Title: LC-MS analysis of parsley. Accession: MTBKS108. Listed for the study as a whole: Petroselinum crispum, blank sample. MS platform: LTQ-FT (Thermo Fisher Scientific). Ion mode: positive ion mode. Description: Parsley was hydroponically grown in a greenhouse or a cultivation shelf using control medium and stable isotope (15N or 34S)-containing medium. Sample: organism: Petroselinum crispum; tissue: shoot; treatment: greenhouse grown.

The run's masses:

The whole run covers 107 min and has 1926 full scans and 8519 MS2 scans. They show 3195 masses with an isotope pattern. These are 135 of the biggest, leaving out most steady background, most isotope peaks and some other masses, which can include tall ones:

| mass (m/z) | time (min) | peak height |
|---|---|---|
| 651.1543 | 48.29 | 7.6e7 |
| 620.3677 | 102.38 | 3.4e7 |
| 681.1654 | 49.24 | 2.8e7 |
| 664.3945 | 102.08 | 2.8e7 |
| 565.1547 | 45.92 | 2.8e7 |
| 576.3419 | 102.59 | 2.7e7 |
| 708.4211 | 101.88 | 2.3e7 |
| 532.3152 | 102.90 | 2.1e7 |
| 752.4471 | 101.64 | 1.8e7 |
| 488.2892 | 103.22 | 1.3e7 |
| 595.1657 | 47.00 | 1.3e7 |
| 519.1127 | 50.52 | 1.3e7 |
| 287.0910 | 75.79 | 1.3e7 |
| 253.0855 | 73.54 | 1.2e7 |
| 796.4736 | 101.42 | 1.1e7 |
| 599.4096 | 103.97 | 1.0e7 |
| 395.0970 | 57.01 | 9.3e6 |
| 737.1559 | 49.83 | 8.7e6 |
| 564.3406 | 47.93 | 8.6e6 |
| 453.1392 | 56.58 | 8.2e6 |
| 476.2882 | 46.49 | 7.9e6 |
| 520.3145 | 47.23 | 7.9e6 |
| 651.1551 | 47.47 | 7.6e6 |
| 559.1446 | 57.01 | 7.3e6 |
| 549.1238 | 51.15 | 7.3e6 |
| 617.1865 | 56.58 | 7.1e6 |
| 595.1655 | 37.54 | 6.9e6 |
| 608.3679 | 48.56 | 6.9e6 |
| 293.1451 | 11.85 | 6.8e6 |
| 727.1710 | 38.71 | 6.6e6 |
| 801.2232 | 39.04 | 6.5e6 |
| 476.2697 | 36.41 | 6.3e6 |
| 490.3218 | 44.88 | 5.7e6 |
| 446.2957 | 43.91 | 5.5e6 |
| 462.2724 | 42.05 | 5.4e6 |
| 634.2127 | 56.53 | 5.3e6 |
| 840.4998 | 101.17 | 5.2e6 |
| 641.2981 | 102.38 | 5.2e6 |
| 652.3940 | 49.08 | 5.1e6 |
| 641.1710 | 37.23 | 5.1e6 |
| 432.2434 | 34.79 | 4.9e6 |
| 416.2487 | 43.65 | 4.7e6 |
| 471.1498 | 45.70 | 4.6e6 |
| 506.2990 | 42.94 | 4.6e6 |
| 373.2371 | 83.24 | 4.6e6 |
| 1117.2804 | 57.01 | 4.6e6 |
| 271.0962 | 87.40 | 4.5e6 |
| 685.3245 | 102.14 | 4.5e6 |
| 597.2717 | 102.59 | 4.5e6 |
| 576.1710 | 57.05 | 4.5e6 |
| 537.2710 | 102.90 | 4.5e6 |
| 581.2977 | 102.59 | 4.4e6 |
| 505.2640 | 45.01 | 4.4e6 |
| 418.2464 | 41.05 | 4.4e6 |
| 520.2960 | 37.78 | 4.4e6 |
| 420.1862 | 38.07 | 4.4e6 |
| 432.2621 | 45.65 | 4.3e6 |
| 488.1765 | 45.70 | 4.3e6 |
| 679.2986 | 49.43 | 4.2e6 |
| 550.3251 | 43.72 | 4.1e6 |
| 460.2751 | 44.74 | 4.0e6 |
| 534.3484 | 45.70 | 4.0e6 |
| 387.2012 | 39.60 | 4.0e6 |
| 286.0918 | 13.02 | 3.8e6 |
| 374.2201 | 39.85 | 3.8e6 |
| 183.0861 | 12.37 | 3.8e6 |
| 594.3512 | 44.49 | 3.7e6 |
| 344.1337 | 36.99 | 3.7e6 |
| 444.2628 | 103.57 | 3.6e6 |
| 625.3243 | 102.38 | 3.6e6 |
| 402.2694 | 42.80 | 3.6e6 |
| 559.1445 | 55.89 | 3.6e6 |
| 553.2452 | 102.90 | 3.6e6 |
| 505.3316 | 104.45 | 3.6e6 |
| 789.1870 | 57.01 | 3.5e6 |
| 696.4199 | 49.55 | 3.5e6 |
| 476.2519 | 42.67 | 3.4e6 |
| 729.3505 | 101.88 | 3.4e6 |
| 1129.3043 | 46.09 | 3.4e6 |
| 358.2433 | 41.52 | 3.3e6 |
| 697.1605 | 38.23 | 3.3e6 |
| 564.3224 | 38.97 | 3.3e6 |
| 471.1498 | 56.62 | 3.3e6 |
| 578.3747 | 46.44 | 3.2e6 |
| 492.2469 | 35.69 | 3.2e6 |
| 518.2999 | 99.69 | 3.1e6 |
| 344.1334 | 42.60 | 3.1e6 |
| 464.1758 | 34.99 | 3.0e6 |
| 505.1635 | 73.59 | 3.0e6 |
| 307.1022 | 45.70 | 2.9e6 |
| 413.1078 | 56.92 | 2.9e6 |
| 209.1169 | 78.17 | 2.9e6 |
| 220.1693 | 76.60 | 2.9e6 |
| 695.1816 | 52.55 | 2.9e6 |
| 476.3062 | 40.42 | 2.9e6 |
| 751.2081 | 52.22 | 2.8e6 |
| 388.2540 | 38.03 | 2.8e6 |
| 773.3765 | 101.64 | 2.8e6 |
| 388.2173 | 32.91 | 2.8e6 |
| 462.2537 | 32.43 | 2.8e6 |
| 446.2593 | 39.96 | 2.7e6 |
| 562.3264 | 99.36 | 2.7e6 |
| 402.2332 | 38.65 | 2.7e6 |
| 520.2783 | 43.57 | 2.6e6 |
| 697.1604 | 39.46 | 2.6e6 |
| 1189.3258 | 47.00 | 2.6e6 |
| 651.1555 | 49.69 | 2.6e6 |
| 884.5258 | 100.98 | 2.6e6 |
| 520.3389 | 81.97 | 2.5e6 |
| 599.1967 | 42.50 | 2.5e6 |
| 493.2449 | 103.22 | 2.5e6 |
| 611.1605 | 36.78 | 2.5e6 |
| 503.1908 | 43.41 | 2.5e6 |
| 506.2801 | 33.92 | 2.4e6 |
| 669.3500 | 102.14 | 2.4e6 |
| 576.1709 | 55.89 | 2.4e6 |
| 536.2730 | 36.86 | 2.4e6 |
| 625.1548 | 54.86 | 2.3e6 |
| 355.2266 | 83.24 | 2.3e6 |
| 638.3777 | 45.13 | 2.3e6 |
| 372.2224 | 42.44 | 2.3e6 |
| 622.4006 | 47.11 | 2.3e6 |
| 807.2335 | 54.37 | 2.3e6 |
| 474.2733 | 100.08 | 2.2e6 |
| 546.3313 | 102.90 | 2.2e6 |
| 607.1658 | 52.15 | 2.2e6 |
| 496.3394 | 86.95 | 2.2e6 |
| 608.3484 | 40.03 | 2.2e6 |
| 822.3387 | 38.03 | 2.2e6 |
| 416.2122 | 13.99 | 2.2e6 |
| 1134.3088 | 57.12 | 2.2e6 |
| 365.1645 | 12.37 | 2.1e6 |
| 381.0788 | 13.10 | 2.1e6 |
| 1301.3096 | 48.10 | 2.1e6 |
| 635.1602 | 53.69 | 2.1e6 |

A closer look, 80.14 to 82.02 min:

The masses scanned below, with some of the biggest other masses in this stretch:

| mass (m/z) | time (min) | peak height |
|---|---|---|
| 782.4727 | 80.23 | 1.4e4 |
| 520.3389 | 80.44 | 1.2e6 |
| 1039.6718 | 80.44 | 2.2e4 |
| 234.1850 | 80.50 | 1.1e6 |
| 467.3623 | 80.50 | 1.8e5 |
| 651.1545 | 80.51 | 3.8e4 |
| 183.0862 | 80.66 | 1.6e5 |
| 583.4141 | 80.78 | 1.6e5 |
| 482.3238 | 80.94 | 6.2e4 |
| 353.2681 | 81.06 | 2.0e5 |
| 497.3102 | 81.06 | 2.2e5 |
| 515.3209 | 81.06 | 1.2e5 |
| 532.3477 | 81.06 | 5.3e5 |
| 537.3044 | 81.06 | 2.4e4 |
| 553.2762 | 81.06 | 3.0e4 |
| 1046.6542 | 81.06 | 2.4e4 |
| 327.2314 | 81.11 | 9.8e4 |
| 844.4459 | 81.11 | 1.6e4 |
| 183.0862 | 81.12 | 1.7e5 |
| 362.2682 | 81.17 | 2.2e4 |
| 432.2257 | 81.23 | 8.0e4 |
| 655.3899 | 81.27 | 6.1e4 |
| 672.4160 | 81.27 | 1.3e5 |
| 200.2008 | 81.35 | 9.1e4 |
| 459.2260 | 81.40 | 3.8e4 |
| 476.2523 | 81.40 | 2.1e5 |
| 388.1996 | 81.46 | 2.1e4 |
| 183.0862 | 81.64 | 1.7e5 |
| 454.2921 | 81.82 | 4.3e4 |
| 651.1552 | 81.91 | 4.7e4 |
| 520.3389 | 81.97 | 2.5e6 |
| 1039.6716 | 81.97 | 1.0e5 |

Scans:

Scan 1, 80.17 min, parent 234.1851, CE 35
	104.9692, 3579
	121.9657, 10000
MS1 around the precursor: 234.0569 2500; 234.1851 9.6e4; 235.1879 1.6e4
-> Ion formula probably C15H24NO+. Much of the strong signal is not assigned to this ion.

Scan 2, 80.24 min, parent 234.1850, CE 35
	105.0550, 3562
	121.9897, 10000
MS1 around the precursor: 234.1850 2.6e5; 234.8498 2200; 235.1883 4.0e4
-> Ion formula probably C15H24NO+. A better scan would help confirm this. Much of the strong signal is not assigned to this ion.

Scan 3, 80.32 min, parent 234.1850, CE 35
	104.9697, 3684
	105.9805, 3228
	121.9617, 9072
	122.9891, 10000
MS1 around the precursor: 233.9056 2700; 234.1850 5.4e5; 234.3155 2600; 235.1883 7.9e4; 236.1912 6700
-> Ion formula probably C15H24NO+. Much of the strong signal is not assigned to this ion.

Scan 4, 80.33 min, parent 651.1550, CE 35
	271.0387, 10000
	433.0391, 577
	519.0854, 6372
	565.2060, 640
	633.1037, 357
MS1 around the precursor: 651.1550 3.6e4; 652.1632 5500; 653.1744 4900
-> Composition C29H31O17+; not identified further. A better scan would help confirm this.
Assigned peaks:
  433.0391: C19H13O12+

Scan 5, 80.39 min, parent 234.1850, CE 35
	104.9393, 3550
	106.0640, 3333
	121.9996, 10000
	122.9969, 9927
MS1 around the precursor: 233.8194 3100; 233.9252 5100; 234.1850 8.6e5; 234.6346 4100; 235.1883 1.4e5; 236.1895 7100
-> Ion formula probably C15H24NO+. A better scan would help confirm this. Much of the strong signal is not assigned to this ion.

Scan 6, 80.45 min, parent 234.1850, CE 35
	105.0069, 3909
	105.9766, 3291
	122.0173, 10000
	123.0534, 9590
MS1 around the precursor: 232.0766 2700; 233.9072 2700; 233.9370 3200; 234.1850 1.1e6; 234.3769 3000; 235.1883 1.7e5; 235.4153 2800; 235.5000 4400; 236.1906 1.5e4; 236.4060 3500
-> Ion formula probably C15H24NO+. Much of the strong signal is not assigned to this ion.

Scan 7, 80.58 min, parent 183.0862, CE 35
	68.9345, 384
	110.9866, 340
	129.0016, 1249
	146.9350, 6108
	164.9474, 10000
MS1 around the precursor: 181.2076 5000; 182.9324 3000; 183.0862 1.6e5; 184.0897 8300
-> Ion formula probably C6H15O6+. Much of the strong signal is not assigned to this ion.

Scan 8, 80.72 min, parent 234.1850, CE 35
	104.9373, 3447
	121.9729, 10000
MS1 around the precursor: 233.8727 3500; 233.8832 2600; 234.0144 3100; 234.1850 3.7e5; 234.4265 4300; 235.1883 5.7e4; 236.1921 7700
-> Ion formula probably C15H24NO+. Much of the strong signal is not assigned to this ion.

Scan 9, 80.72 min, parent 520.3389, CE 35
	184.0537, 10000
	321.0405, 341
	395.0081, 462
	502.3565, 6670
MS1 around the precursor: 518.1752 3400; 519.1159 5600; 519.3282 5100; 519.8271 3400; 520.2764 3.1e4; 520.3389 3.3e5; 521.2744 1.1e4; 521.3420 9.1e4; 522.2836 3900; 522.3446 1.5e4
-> Ion formula probably C26H51NO7P+. A better scan would help confirm this.

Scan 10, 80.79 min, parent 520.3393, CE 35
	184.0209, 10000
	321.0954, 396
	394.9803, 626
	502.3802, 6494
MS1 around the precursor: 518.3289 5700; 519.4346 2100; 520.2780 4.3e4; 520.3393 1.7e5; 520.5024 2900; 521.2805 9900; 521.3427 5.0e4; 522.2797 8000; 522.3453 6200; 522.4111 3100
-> Ion formula probably C26H51NO7P+. A better scan would help confirm this. Much of the strong signal is not assigned to this ion.

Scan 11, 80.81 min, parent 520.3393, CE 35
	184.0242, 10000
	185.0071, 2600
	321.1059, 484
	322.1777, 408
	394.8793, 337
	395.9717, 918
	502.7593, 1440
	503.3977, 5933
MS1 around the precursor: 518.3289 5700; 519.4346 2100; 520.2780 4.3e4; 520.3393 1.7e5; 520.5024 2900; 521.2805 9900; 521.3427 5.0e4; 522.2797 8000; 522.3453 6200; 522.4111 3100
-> Ion formula probably C26H51NO7P+. A better scan would help confirm this.

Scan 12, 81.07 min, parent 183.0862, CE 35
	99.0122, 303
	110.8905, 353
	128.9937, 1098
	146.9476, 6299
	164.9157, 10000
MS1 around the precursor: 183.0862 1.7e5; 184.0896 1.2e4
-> Likely inorganic or metal-containing ion. A better scan would help confirm this.

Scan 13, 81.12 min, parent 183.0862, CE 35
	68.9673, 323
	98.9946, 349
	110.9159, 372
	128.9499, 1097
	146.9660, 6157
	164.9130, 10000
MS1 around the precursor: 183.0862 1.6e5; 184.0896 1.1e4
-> Likely inorganic or metal-containing ion. A better scan would help confirm this.

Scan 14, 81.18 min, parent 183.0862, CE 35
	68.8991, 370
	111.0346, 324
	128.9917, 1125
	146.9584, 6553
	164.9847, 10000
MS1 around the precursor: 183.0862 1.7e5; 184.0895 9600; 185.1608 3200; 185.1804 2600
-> Likely inorganic or metal-containing ion. A better scan would help confirm this.

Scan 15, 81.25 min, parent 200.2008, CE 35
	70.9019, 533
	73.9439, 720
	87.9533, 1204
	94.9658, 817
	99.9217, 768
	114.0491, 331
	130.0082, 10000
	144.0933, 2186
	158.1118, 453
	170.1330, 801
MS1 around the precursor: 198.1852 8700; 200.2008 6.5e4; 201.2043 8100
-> Ion formula probably C12H26NO+. Much of the strong signal is not assigned to this ion.

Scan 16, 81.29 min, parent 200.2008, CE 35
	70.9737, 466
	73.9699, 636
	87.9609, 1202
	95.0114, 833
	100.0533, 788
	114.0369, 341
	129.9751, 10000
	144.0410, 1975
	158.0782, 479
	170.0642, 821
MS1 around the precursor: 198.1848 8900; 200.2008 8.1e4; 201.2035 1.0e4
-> Ion formula probably C12H26NO+. Much of the strong signal is not assigned to this ion.

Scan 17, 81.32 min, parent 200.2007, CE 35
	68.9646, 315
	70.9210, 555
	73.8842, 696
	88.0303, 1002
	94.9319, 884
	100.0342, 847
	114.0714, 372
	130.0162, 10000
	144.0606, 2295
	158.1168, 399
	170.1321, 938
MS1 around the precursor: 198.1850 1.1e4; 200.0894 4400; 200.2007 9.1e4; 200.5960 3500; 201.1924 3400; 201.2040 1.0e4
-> Ion formula probably C12H26NO+. Much of the strong signal is not assigned to this ion.

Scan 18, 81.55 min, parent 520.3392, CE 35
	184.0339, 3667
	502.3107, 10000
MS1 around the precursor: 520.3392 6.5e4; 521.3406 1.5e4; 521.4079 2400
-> Ion formula probably C26H51NO7P+. A better scan would help confirm this. Much of the strong signal is not assigned to this ion.

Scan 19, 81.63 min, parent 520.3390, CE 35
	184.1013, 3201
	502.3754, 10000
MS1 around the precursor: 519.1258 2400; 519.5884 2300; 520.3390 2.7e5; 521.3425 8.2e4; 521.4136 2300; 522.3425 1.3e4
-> Ion formula probably C26H51NO7P+. Much of the strong signal is not assigned to this ion.

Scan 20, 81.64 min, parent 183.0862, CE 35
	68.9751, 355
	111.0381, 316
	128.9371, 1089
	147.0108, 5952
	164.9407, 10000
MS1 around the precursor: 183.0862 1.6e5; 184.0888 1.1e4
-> Ion formula probably C6H15O6+. Much of the strong signal is not assigned to this ion.

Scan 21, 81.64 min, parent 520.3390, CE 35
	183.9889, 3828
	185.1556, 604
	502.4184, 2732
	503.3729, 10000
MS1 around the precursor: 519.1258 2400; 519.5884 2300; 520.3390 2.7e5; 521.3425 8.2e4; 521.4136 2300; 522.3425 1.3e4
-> Ion formula probably C26H51NO7P+. A better scan would help confirm this. Much of the strong signal is not assigned to this ion.

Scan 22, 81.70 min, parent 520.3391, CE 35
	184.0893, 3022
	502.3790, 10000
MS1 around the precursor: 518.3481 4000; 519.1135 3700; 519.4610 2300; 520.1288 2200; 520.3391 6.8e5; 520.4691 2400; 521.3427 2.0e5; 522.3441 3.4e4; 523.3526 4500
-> Ion formula probably C26H51NO7P+. Much of the strong signal is not assigned to this ion.

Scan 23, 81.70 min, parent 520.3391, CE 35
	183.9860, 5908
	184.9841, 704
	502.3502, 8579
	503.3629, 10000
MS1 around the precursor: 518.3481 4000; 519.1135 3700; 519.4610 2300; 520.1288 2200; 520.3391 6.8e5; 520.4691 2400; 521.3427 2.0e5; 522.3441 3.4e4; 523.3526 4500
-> Ion formula probably C26H51NO7P+. A better scan would help confirm this. Much of the strong signal is not assigned to this ion.

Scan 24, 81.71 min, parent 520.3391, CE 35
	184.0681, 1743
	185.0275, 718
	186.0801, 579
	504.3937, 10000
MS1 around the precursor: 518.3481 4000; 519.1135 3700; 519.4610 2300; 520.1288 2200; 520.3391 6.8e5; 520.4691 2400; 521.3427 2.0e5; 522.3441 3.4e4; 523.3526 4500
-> Ion formula probably C26H51NO7P+. A better scan would help confirm this. Much of the strong signal is not assigned to this ion.

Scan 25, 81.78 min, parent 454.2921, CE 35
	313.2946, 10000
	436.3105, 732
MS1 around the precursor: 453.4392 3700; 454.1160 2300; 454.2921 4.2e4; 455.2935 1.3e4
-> Ion formula probably C21H45NO7P+.

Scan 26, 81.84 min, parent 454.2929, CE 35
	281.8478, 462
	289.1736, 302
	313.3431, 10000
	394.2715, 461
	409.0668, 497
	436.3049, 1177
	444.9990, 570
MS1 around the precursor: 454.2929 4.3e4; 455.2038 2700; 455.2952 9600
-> Ion formula probably C21H45NO7P+. A better scan would help confirm this. Much of the strong signal is not assigned to this ion.

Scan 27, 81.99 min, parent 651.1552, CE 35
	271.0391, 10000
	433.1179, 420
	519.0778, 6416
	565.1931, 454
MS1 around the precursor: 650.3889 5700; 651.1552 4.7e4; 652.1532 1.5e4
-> Best formula C29H30O17 as [M+H]+; not identified further.
Assigned peaks:
  519.0778: C23H19O14+

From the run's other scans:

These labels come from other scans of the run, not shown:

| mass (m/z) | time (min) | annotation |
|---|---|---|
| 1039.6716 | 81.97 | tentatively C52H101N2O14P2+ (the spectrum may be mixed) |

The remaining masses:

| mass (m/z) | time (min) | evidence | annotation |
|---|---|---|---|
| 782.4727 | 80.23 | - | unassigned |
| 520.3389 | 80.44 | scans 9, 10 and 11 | tentatively C26H51NO7P+ |
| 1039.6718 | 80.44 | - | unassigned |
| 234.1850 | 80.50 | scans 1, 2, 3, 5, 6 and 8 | tentatively C15H24NO+ (the spectrum may be mixed) |
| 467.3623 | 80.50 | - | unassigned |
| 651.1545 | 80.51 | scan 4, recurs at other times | probably C29H31O17+ (perhaps background, or a peak's tail) |
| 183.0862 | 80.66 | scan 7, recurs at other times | tentatively C6H15O6+ (the spectrum may be mixed) (perhaps background, or a peak's tail) |
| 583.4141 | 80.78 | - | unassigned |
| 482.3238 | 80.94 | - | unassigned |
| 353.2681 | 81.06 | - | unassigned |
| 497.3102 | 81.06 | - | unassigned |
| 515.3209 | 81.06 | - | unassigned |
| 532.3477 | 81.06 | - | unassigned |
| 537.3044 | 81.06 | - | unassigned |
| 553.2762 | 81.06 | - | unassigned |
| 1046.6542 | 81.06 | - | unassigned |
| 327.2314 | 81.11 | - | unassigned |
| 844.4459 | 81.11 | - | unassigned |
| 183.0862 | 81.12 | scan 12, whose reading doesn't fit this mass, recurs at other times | unassigned (perhaps background, or a peak's tail) |
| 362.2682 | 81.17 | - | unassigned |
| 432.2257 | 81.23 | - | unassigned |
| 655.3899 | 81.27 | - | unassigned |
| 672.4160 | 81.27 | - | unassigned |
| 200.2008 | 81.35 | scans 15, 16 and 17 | tentatively C12H26NO+ (the spectrum may be mixed) |
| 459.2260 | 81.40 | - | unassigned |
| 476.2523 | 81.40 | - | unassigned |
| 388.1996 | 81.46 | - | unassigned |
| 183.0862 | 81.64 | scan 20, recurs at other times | tentatively C6H15O6+ (the spectrum may be mixed) (perhaps background, or a peak's tail) |
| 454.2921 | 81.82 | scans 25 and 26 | tentatively C21H45NO7P+ |
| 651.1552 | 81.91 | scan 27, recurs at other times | probably C29H30O17 [M+H]+ (perhaps background, or a peak's tail) |
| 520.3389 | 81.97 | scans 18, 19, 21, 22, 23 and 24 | tentatively C26H51NO7P+ (the spectrum may be mixed) |